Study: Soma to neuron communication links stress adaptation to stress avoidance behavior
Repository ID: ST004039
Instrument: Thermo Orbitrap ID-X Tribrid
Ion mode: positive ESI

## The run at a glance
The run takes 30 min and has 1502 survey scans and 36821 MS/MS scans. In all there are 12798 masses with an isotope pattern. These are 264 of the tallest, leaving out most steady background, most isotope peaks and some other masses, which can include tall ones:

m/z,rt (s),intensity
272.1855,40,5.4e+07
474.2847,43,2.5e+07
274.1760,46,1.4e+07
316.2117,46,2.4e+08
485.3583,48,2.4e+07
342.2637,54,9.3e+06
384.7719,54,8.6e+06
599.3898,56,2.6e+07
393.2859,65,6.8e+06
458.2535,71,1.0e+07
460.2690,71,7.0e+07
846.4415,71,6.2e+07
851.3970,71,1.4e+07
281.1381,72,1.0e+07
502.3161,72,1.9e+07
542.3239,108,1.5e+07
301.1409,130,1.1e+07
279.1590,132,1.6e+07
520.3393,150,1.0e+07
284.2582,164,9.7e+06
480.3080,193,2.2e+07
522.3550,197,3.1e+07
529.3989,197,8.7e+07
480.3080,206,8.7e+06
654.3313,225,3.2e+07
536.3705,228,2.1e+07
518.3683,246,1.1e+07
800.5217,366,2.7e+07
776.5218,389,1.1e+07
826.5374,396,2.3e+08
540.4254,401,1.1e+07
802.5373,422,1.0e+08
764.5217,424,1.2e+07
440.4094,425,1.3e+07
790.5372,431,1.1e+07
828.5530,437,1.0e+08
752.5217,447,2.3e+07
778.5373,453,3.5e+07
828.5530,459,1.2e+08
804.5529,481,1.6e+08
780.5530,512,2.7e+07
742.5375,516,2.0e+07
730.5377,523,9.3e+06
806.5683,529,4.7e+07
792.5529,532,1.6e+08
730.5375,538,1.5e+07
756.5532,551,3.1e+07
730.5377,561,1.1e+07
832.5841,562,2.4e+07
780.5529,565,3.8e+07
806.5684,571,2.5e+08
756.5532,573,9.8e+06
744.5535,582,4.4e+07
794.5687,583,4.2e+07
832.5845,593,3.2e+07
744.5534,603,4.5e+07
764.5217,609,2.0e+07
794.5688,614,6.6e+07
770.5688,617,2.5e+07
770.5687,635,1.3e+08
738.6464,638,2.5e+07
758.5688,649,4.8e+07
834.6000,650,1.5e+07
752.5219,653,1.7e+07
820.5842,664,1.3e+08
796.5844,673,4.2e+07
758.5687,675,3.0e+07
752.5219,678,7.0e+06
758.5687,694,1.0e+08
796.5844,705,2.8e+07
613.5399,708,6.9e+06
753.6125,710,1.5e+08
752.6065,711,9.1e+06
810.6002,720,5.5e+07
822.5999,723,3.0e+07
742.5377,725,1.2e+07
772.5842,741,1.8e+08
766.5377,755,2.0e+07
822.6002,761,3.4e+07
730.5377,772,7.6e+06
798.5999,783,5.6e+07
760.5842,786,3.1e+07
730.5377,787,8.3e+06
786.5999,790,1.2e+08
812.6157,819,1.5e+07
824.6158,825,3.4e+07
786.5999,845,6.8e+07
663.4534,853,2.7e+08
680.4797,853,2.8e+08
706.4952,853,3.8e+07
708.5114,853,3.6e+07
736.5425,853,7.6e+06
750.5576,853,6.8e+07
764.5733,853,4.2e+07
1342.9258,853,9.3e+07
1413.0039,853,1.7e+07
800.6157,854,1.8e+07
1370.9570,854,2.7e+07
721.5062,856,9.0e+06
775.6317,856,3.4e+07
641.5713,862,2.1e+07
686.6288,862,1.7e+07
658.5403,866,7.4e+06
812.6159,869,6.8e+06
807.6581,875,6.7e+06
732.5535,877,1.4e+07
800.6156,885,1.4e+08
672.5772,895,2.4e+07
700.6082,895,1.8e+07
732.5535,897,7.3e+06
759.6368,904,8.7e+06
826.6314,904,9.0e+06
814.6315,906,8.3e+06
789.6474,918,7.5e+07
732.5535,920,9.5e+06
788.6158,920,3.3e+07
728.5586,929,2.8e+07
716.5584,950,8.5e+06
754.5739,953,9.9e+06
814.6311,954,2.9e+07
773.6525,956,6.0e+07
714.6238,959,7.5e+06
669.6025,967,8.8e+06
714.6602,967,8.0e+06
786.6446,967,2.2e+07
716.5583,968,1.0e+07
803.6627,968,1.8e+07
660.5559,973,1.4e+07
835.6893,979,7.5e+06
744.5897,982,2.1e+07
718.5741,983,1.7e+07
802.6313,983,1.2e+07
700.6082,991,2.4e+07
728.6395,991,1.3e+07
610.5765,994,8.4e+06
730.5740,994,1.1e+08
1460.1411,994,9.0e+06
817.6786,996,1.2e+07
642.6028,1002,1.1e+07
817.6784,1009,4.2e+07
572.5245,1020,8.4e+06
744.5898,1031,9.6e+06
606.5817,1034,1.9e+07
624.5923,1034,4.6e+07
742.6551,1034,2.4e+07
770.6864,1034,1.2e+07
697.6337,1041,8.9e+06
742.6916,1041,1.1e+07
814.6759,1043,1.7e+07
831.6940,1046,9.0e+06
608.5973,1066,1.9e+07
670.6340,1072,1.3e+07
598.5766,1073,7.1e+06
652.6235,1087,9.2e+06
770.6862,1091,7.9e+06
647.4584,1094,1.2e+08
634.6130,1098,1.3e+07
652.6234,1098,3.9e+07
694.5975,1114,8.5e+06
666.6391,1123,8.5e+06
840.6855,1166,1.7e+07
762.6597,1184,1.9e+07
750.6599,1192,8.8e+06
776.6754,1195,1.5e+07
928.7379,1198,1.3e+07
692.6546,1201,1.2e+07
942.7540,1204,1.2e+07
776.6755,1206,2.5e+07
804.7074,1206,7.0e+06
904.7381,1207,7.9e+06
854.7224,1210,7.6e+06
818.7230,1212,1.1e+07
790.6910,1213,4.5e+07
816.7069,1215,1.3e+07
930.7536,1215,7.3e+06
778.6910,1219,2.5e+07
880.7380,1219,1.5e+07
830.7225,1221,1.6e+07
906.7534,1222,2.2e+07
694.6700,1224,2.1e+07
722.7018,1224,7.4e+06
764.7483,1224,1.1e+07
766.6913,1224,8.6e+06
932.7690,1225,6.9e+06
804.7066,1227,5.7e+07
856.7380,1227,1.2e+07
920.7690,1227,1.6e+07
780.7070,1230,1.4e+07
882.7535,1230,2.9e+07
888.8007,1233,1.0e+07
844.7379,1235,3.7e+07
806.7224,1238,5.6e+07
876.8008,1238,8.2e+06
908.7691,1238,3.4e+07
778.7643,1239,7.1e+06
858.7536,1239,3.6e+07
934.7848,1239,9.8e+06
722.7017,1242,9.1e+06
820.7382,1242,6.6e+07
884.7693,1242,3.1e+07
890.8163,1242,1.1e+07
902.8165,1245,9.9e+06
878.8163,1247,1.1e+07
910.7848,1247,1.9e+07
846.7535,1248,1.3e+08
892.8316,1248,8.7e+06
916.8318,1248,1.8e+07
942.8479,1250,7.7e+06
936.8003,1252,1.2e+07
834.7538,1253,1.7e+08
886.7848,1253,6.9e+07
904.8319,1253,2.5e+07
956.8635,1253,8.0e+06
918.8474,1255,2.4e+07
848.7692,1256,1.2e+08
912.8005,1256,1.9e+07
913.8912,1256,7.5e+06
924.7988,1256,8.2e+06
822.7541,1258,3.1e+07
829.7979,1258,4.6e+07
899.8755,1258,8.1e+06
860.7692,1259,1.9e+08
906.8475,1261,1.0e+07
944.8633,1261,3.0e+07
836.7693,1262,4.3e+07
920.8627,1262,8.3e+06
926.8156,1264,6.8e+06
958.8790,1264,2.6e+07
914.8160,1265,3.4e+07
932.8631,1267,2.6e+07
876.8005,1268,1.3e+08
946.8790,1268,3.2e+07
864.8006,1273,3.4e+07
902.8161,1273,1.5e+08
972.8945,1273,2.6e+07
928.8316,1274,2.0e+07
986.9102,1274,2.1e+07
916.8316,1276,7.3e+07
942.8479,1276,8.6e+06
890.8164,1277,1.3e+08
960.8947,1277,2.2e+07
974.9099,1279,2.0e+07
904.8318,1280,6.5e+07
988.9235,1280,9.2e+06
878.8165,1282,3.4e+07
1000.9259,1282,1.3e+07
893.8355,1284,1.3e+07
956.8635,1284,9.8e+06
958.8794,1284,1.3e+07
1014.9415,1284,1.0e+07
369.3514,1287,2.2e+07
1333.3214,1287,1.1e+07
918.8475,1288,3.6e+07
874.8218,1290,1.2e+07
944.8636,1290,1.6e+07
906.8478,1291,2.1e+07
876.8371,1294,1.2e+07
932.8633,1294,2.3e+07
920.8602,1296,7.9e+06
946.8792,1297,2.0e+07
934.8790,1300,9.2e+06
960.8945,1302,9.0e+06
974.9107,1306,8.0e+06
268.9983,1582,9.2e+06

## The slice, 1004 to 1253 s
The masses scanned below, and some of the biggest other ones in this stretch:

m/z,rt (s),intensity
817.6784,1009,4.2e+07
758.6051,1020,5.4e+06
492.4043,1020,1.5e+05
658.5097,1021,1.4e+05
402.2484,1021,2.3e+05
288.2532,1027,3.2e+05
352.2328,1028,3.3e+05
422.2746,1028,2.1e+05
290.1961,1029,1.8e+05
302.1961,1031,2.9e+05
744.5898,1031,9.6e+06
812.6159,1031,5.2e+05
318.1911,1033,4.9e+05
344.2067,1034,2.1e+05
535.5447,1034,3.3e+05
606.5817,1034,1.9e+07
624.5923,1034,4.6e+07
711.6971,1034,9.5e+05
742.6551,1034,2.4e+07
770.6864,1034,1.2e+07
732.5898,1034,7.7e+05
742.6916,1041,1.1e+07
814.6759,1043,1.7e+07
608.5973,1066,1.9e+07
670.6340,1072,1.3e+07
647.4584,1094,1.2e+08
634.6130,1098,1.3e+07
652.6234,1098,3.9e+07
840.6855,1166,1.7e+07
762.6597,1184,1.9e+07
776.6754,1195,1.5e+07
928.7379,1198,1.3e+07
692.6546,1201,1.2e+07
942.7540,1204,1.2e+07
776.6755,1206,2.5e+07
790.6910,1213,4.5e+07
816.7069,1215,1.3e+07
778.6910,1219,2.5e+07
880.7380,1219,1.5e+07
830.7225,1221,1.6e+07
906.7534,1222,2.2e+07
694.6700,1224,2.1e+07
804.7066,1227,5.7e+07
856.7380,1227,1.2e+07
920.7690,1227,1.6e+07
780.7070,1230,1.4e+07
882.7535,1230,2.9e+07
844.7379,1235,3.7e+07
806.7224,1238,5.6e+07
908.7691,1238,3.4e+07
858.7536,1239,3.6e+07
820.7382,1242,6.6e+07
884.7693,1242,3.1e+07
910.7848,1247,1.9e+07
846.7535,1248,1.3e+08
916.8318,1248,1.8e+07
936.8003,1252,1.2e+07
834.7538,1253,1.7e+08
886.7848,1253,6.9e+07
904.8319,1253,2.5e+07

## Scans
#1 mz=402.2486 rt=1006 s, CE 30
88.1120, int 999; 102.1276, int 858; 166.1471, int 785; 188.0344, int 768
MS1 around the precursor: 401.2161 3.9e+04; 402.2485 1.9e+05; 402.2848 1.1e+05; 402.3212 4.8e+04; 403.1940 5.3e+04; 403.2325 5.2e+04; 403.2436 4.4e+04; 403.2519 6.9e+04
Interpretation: Best ion formula, uncertain: C20H36NO7+. This ion alone may not settle the call. The spectrum may be mixed.
Peak assignments: 188.0344 C10H6NO3+; 102.1276 C6H16N+; 88.1120 C5H14N+

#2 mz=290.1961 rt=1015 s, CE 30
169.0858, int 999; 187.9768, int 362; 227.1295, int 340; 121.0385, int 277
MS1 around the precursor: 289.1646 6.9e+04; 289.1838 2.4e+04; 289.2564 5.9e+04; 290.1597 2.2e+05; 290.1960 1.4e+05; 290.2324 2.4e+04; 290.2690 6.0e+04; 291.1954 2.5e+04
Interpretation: Best ion formula, uncertain: C14H28NO5+. This scan alone may not settle the call. Some main peaks are unassigned, so the spectrum may be mixed. The spectrum may be mixed.

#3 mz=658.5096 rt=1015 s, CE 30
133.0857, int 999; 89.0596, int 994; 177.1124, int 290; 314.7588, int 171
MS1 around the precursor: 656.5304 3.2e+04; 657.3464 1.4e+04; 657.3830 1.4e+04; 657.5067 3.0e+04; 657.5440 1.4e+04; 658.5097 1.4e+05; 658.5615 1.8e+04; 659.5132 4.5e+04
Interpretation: Ion C33H72NO11+, likely [M+NH4]+ of C33H68O11; structure open.
Structure candidates for C33H68O11 [M+NH4]+, most likely first: 0.22 C13-Alcohol-10-ethoxylate, CCCCCCCCCCCCCOCCOCCOCCOCCOCCOCCOCCOCCOCCOCCO; 0.78 other
Peak assignments: 177.1124 C8H17O4+; 133.0857 C6H13O3+; 89.0596 C4H9O2+

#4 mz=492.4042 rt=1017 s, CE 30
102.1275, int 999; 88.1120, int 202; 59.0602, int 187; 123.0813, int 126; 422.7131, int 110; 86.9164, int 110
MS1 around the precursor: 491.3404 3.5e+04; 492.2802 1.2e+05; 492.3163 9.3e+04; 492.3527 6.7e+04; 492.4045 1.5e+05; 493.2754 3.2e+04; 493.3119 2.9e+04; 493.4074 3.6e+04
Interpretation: Best ion formula, uncertain: C30H54NO4+. The spectrum may be mixed.
Peak assignments: 102.1275 C6H16N+; 88.1120 C5H14N+

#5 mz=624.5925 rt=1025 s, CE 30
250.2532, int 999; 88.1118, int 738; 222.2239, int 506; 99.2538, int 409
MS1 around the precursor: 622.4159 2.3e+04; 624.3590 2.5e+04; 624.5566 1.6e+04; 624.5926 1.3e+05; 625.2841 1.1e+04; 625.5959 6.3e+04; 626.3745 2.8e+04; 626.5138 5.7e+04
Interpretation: Probably Cer 39:1;O3, C39H77NO4, as [M+H]+.
Peak assignments: 250.2532 C17H32N+; 88.1118 C5H14N+

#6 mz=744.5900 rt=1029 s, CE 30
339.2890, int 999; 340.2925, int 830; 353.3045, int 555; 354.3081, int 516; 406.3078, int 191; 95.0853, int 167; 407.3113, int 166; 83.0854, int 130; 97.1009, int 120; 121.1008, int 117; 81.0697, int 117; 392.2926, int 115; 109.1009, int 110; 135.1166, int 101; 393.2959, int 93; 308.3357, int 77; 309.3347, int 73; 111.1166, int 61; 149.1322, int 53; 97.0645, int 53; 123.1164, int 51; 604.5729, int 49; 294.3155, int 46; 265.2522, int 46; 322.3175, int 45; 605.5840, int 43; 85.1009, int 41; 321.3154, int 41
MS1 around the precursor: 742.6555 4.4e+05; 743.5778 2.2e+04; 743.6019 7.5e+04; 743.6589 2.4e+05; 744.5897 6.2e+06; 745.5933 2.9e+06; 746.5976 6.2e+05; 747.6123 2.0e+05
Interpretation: The ion is C42H83NO7P+.
Peak assignments: 605.5840 C40H77O3+; 406.3078 C21H45NO4P+; 392.2926 C20H43NO4P+; 353.3045 C22H41O3+; 339.2890 C21H39O3+; 321.3154 C22H41O+; 294.3155 C20H40N+; 265.2522 C18H33O+; 149.1322 C11H17+; 135.1166 C10H15+; 123.1164 C9H15+; 121.1008 C9H13+; 111.1166 C8H15+; 109.1009 C8H13+; 97.1009 C7H13+; 97.0645 C6H9O+; 95.0853 C7H11+; 85.1009 C6H13+; 83.0854 C6H11+; 81.0697 C6H9+

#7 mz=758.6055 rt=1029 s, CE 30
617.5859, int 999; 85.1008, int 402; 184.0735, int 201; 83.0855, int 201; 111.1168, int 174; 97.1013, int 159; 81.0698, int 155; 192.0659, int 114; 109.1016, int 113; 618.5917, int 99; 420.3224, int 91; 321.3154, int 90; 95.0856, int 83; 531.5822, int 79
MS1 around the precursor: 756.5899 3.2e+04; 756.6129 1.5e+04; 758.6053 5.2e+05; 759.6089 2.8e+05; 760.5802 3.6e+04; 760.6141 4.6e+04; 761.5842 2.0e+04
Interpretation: The ion is C43H85NO7P+. Likely class: Glycerophospholipids.
Peak assignments: 617.5859 C41H77O3+; 420.3224 C22H47NO4P+; 321.3154 C22H41O+; 192.0659 C10H10NO3+; 184.0735 C5H15NO4P+; 111.1168 C8H15+; 109.1016 C8H13+; 97.1013 C7H13+; 95.0856 C7H11+; 85.1008 C6H13+; 83.0855 C6H11+; 81.0698 C6H9+

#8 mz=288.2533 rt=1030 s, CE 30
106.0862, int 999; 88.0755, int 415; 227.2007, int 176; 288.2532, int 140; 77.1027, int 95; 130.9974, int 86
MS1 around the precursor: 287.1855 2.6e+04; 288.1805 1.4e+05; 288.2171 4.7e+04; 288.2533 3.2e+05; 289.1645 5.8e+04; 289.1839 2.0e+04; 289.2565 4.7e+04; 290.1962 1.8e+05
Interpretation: [M+H]+ of C16H33NO3: Lauryl diethanolamide, CCCCCCCCCCCC(=O)N(CCO)CCO, or an isomer much like it. Likely class: Fatty Acyls.
Structure candidates for C16H33NO3 [M+H]+, most likely first: 0.16 Lauryl diethanolamide, CCCCCCCCCCCC(=O)N(CCO)CCO; 0.84 other
Peak assignments: 288.2532 C16H34NO3+ precursor; 227.2007 C14H27O2+ loss of C2H7NO; 106.0862 C4H12NO2+; 88.0755 C4H10NO+

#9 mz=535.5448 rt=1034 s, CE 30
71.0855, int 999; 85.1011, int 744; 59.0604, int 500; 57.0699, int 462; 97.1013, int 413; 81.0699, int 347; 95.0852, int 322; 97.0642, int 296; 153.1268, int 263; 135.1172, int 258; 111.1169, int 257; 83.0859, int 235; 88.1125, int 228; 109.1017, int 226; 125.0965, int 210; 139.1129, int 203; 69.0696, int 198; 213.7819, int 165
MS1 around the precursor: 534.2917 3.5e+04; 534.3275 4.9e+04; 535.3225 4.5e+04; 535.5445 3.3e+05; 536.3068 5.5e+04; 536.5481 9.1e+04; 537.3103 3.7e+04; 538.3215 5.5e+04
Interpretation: Small ions: 153.1268 C10H17O+, 111.1169 C8H15+, 97.1013 C7H13+, 97.0642 C6H9O+, 95.0852 C7H11+, 85.1011 C6H13+, 81.0699 C6H9+, 71.0855 C5H11+, 69.0696 C5H9+, 59.0604 C2H7N2+, 57.0699 C4H9+. Formula: undetermined. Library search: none.

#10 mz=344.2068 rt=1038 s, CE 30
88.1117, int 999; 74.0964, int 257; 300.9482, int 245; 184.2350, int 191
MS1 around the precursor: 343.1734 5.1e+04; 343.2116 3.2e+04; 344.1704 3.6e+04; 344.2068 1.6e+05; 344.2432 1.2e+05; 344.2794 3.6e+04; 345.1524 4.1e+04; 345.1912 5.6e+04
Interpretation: Best ion formula, uncertain: C17H30NO6+. This ion alone may not settle the call. The spectrum may be mixed.
Peak assignments: 88.1117 C5H14N+; 74.0964 C4H12N+

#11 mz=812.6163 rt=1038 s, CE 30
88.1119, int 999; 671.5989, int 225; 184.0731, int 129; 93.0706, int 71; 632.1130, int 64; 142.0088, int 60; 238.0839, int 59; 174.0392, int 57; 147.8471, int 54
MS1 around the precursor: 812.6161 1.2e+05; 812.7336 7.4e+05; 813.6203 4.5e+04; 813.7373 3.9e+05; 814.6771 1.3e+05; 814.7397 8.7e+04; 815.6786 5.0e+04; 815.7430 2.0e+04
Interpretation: Best ion formula, uncertain: C46H87NO8P+. The spectrum may be mixed.
Peak assignments: 238.0839 C8H17NO5P+; 184.0731 C5H15NO4P+; 174.0392 C6H8NO5+; 93.0706 C7H9+; 88.1119 C5H14N+

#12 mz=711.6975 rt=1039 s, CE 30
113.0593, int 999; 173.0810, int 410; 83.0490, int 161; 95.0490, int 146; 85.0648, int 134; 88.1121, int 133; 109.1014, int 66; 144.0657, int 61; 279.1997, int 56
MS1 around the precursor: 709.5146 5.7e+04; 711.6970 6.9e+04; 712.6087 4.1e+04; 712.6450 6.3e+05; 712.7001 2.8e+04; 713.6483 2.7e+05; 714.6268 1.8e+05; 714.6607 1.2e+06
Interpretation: Small ions: 144.0657 C6H10NO3+, 113.0593 C6H9O2+, 95.0490 C6H7O+, 88.1121 C5H14N+, 85.0648 C5H9O+, 83.0490 C5H7O+. Formula: undetermined. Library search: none.

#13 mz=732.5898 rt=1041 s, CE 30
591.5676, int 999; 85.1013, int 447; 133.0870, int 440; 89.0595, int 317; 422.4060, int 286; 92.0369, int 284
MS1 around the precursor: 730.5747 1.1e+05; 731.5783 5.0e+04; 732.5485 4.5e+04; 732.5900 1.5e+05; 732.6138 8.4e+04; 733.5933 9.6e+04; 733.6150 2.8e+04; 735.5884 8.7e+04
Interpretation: Best ion formula, uncertain: C41H83NO7P+.

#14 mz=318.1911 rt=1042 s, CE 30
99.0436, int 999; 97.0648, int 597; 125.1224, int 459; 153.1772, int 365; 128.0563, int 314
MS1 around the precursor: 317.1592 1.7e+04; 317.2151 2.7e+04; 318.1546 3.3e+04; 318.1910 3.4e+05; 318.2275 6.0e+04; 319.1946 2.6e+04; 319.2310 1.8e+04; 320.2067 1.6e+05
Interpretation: Best ion formula, uncertain: C15H28NO6+. This scan alone may not settle the call.
Peak assignments: 99.0436 C5H7O2+; 97.0648 C6H9O+

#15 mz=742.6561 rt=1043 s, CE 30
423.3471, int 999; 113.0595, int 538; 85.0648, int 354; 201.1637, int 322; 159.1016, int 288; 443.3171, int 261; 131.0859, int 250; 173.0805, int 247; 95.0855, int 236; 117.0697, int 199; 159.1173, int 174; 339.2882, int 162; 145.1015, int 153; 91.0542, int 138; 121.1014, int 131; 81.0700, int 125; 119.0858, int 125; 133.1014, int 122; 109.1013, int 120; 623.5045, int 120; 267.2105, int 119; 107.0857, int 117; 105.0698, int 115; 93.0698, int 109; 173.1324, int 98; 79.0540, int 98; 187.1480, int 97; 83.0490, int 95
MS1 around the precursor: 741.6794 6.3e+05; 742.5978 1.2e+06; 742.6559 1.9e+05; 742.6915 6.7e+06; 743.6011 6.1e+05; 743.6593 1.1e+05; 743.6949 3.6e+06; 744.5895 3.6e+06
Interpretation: Small ions: 173.1324 C13H17+, 173.0805 C8H13O4+, 159.1016 C8H15O3+, 133.1014 C10H13+, 117.0697 C9H9+, 113.0595 C6H9O2+, 109.1013 C8H13+, 107.0857 C8H11+, 105.0698 C8H9+, 95.0855 C7H11+, 93.0698 C7H9+, 91.0542 C7H7+, 85.0648 C5H9O+, 83.0490 C5H7O+, 81.0700 C6H9+, 79.0540 C6H7+. Tentative formulas, best first: C44H88NO7+, score 0.50. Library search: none. The spectrum may be mixed.

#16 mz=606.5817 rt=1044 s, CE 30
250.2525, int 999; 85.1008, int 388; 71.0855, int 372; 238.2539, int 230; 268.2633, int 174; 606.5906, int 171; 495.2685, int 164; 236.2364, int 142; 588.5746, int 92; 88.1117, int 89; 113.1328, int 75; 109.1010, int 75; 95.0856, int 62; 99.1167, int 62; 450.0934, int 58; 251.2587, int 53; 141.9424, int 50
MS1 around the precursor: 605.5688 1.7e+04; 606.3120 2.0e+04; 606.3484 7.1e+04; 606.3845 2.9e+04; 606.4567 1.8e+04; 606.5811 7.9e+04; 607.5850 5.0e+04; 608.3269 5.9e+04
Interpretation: This mass peaks at the same time as that of scan 5, and together they fit one molecule, C39H77NO4, as [M+H]+ there and [M+H-H2O]+ here. Without that clue: Tentatively the lipid Cer 39:2;O2 (C39H75NO3, [M+H]+). The spectrum may be mixed.
Peak assignments: 268.2633 C17H34NO+; 250.2525 C17H32N+; 236.2364 C16H30N+; 113.1328 C8H17+; 109.1010 C8H13+; 99.1167 C7H15+; 95.0856 C7H11+; 88.1117 C5H14N+; 85.1008 C6H13+; 71.0855 C5H11+

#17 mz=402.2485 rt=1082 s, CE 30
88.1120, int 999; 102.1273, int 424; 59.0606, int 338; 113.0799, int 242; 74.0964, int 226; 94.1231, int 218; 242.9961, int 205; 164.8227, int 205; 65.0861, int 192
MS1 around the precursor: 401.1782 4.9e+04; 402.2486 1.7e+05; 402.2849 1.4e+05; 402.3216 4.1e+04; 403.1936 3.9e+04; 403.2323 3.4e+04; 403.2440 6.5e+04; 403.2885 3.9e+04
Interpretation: Best ion formula, uncertain: C20H36NO7+. This ion alone may not settle the call. The spectrum may be mixed.
Peak assignments: 102.1273 C6H16N+; 88.1120 C5H14N+; 74.0964 C4H12N+

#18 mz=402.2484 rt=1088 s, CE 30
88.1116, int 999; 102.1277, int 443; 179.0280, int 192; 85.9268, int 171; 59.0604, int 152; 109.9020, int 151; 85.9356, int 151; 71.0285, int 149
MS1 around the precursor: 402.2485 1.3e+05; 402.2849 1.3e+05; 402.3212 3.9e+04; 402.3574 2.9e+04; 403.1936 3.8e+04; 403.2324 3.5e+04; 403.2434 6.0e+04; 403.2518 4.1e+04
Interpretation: Best ion formula, uncertain: C20H36NO7+. This ion alone may not settle the call. The spectrum may be mixed.
Peak assignments: 102.1277 C6H16N+; 88.1116 C5H14N+

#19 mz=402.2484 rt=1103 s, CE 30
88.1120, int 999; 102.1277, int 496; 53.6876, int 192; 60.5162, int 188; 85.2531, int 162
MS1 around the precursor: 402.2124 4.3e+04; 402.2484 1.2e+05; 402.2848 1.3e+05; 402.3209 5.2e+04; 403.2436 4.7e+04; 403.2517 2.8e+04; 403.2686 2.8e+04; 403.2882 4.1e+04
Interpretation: Best ion formula, uncertain: C20H36NO7+. This ion alone may not settle the call. The spectrum may be mixed.
Peak assignments: 102.1277 C6H16N+; 88.1120 C5H14N+

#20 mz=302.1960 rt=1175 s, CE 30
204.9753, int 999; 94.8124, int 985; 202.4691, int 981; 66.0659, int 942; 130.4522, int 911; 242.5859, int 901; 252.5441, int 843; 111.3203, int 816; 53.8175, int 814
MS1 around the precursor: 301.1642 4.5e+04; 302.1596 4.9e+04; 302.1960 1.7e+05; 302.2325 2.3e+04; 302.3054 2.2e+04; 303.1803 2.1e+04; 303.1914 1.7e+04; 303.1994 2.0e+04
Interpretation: Best ion formula, uncertain: C15H28NO5+. This scan alone may not settle the call. Some main peaks are unassigned, so the spectrum may be mixed.

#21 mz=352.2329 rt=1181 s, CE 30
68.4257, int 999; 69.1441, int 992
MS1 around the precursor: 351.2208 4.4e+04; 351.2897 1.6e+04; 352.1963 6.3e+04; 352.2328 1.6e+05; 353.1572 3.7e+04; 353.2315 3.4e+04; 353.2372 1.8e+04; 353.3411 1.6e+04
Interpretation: Best ion formula, uncertain: C16H34NO7+. This ion alone may not settle the call. Some main peaks are unassigned, so the spectrum may be mixed.

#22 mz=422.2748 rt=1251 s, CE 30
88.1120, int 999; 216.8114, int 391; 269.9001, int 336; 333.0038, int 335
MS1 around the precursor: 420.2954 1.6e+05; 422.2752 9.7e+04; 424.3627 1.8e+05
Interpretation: Best ion formula, uncertain: C20H40NO8+. This ion alone may not settle the call. Some main peaks are unassigned, so the spectrum may be mixed.

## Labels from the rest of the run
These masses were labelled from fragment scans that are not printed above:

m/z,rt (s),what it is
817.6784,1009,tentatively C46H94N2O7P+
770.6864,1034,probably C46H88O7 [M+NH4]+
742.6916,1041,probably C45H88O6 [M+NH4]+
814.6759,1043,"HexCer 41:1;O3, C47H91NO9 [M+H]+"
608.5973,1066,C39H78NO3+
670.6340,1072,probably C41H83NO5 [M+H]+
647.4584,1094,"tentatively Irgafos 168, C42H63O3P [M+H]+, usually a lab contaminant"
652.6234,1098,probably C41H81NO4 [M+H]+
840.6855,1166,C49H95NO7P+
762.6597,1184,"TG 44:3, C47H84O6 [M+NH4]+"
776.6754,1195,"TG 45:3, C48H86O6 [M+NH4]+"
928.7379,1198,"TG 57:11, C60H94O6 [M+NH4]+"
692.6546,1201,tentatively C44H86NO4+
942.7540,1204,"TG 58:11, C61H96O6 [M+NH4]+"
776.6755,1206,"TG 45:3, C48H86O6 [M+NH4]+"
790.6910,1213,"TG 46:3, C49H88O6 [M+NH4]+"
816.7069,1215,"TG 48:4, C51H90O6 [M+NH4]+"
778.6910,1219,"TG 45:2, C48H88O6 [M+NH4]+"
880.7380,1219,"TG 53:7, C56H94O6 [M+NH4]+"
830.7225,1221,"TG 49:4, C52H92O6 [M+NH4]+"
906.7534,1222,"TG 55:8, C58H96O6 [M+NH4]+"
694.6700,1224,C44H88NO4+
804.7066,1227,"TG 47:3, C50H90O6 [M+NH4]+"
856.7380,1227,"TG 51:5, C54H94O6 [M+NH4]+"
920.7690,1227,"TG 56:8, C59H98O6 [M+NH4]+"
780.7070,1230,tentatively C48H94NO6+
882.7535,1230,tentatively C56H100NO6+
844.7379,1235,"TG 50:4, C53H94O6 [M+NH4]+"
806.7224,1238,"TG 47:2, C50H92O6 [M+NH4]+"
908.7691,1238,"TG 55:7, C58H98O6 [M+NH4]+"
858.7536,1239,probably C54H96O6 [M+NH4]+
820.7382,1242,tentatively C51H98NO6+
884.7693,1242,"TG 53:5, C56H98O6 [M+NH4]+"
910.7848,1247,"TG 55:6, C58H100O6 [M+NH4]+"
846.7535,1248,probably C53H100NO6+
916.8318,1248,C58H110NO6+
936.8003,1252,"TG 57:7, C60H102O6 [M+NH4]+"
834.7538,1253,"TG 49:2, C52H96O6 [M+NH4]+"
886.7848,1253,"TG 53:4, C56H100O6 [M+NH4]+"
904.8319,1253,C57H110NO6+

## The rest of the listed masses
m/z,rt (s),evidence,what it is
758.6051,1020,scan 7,C43H85NO7P+
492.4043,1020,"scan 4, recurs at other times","tentatively C30H54NO4+ (the spectrum may be mixed) (perhaps background, or a peak's tail)"
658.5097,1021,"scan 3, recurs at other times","probably C33H68O11 [M+NH4]+ (perhaps background, or a peak's tail)"
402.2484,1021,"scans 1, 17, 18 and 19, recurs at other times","tentatively C20H36NO7+ (the spectrum may be mixed) (perhaps background, or a peak's tail)"
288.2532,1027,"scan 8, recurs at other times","Lauryl diethanolamide or an isomer, C16H33NO3 [M+H]+, usually a lab contaminant (perhaps background, or a peak's tail)"
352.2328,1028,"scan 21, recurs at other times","tentatively C16H34NO7+ (the spectrum may be mixed) (perhaps background, or a peak's tail)"
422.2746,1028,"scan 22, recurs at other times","tentatively C20H40NO8+ (the spectrum may be mixed) (perhaps background, or a peak's tail)"
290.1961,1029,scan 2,tentatively C14H28NO5+ (the spectrum may be mixed)
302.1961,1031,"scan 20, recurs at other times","tentatively C15H28NO5+ (the spectrum may be mixed) (perhaps background, or a peak's tail)"
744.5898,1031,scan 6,C42H83NO7P+
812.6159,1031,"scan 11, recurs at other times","tentatively C46H87NO8P+ (the spectrum may be mixed) (perhaps background, or a peak's tail)"
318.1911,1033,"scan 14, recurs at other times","tentatively C15H28NO6+ (perhaps background, or a peak's tail)"
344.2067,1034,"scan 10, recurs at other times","tentatively C17H30NO6+ (the spectrum may be mixed) (perhaps background, or a peak's tail)"
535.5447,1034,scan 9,no label
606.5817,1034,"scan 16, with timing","tentatively Cer 39:2;O2, C39H75NO3 [M+H]+ (the spectrum may be mixed), though it may just be [M+H-H2O]+ of the molecule that gives 624.5923 (likely Cer 39:1;O3)"
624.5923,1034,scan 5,"likely Cer 39:1;O3, C39H77NO4 [M+H]+"
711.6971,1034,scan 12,no label
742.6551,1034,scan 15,no label
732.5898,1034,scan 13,tentatively C41H83NO7P+
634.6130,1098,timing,probably [M+H-H2O]+ of the molecule that gives 652.6234 (C41H81NO4)

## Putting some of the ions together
- At 1098 s, 2 masses probably come from one molecule, C41H81NO4: 652.6234 [M+H]+ and 634.6130 [M+H-H2O]+.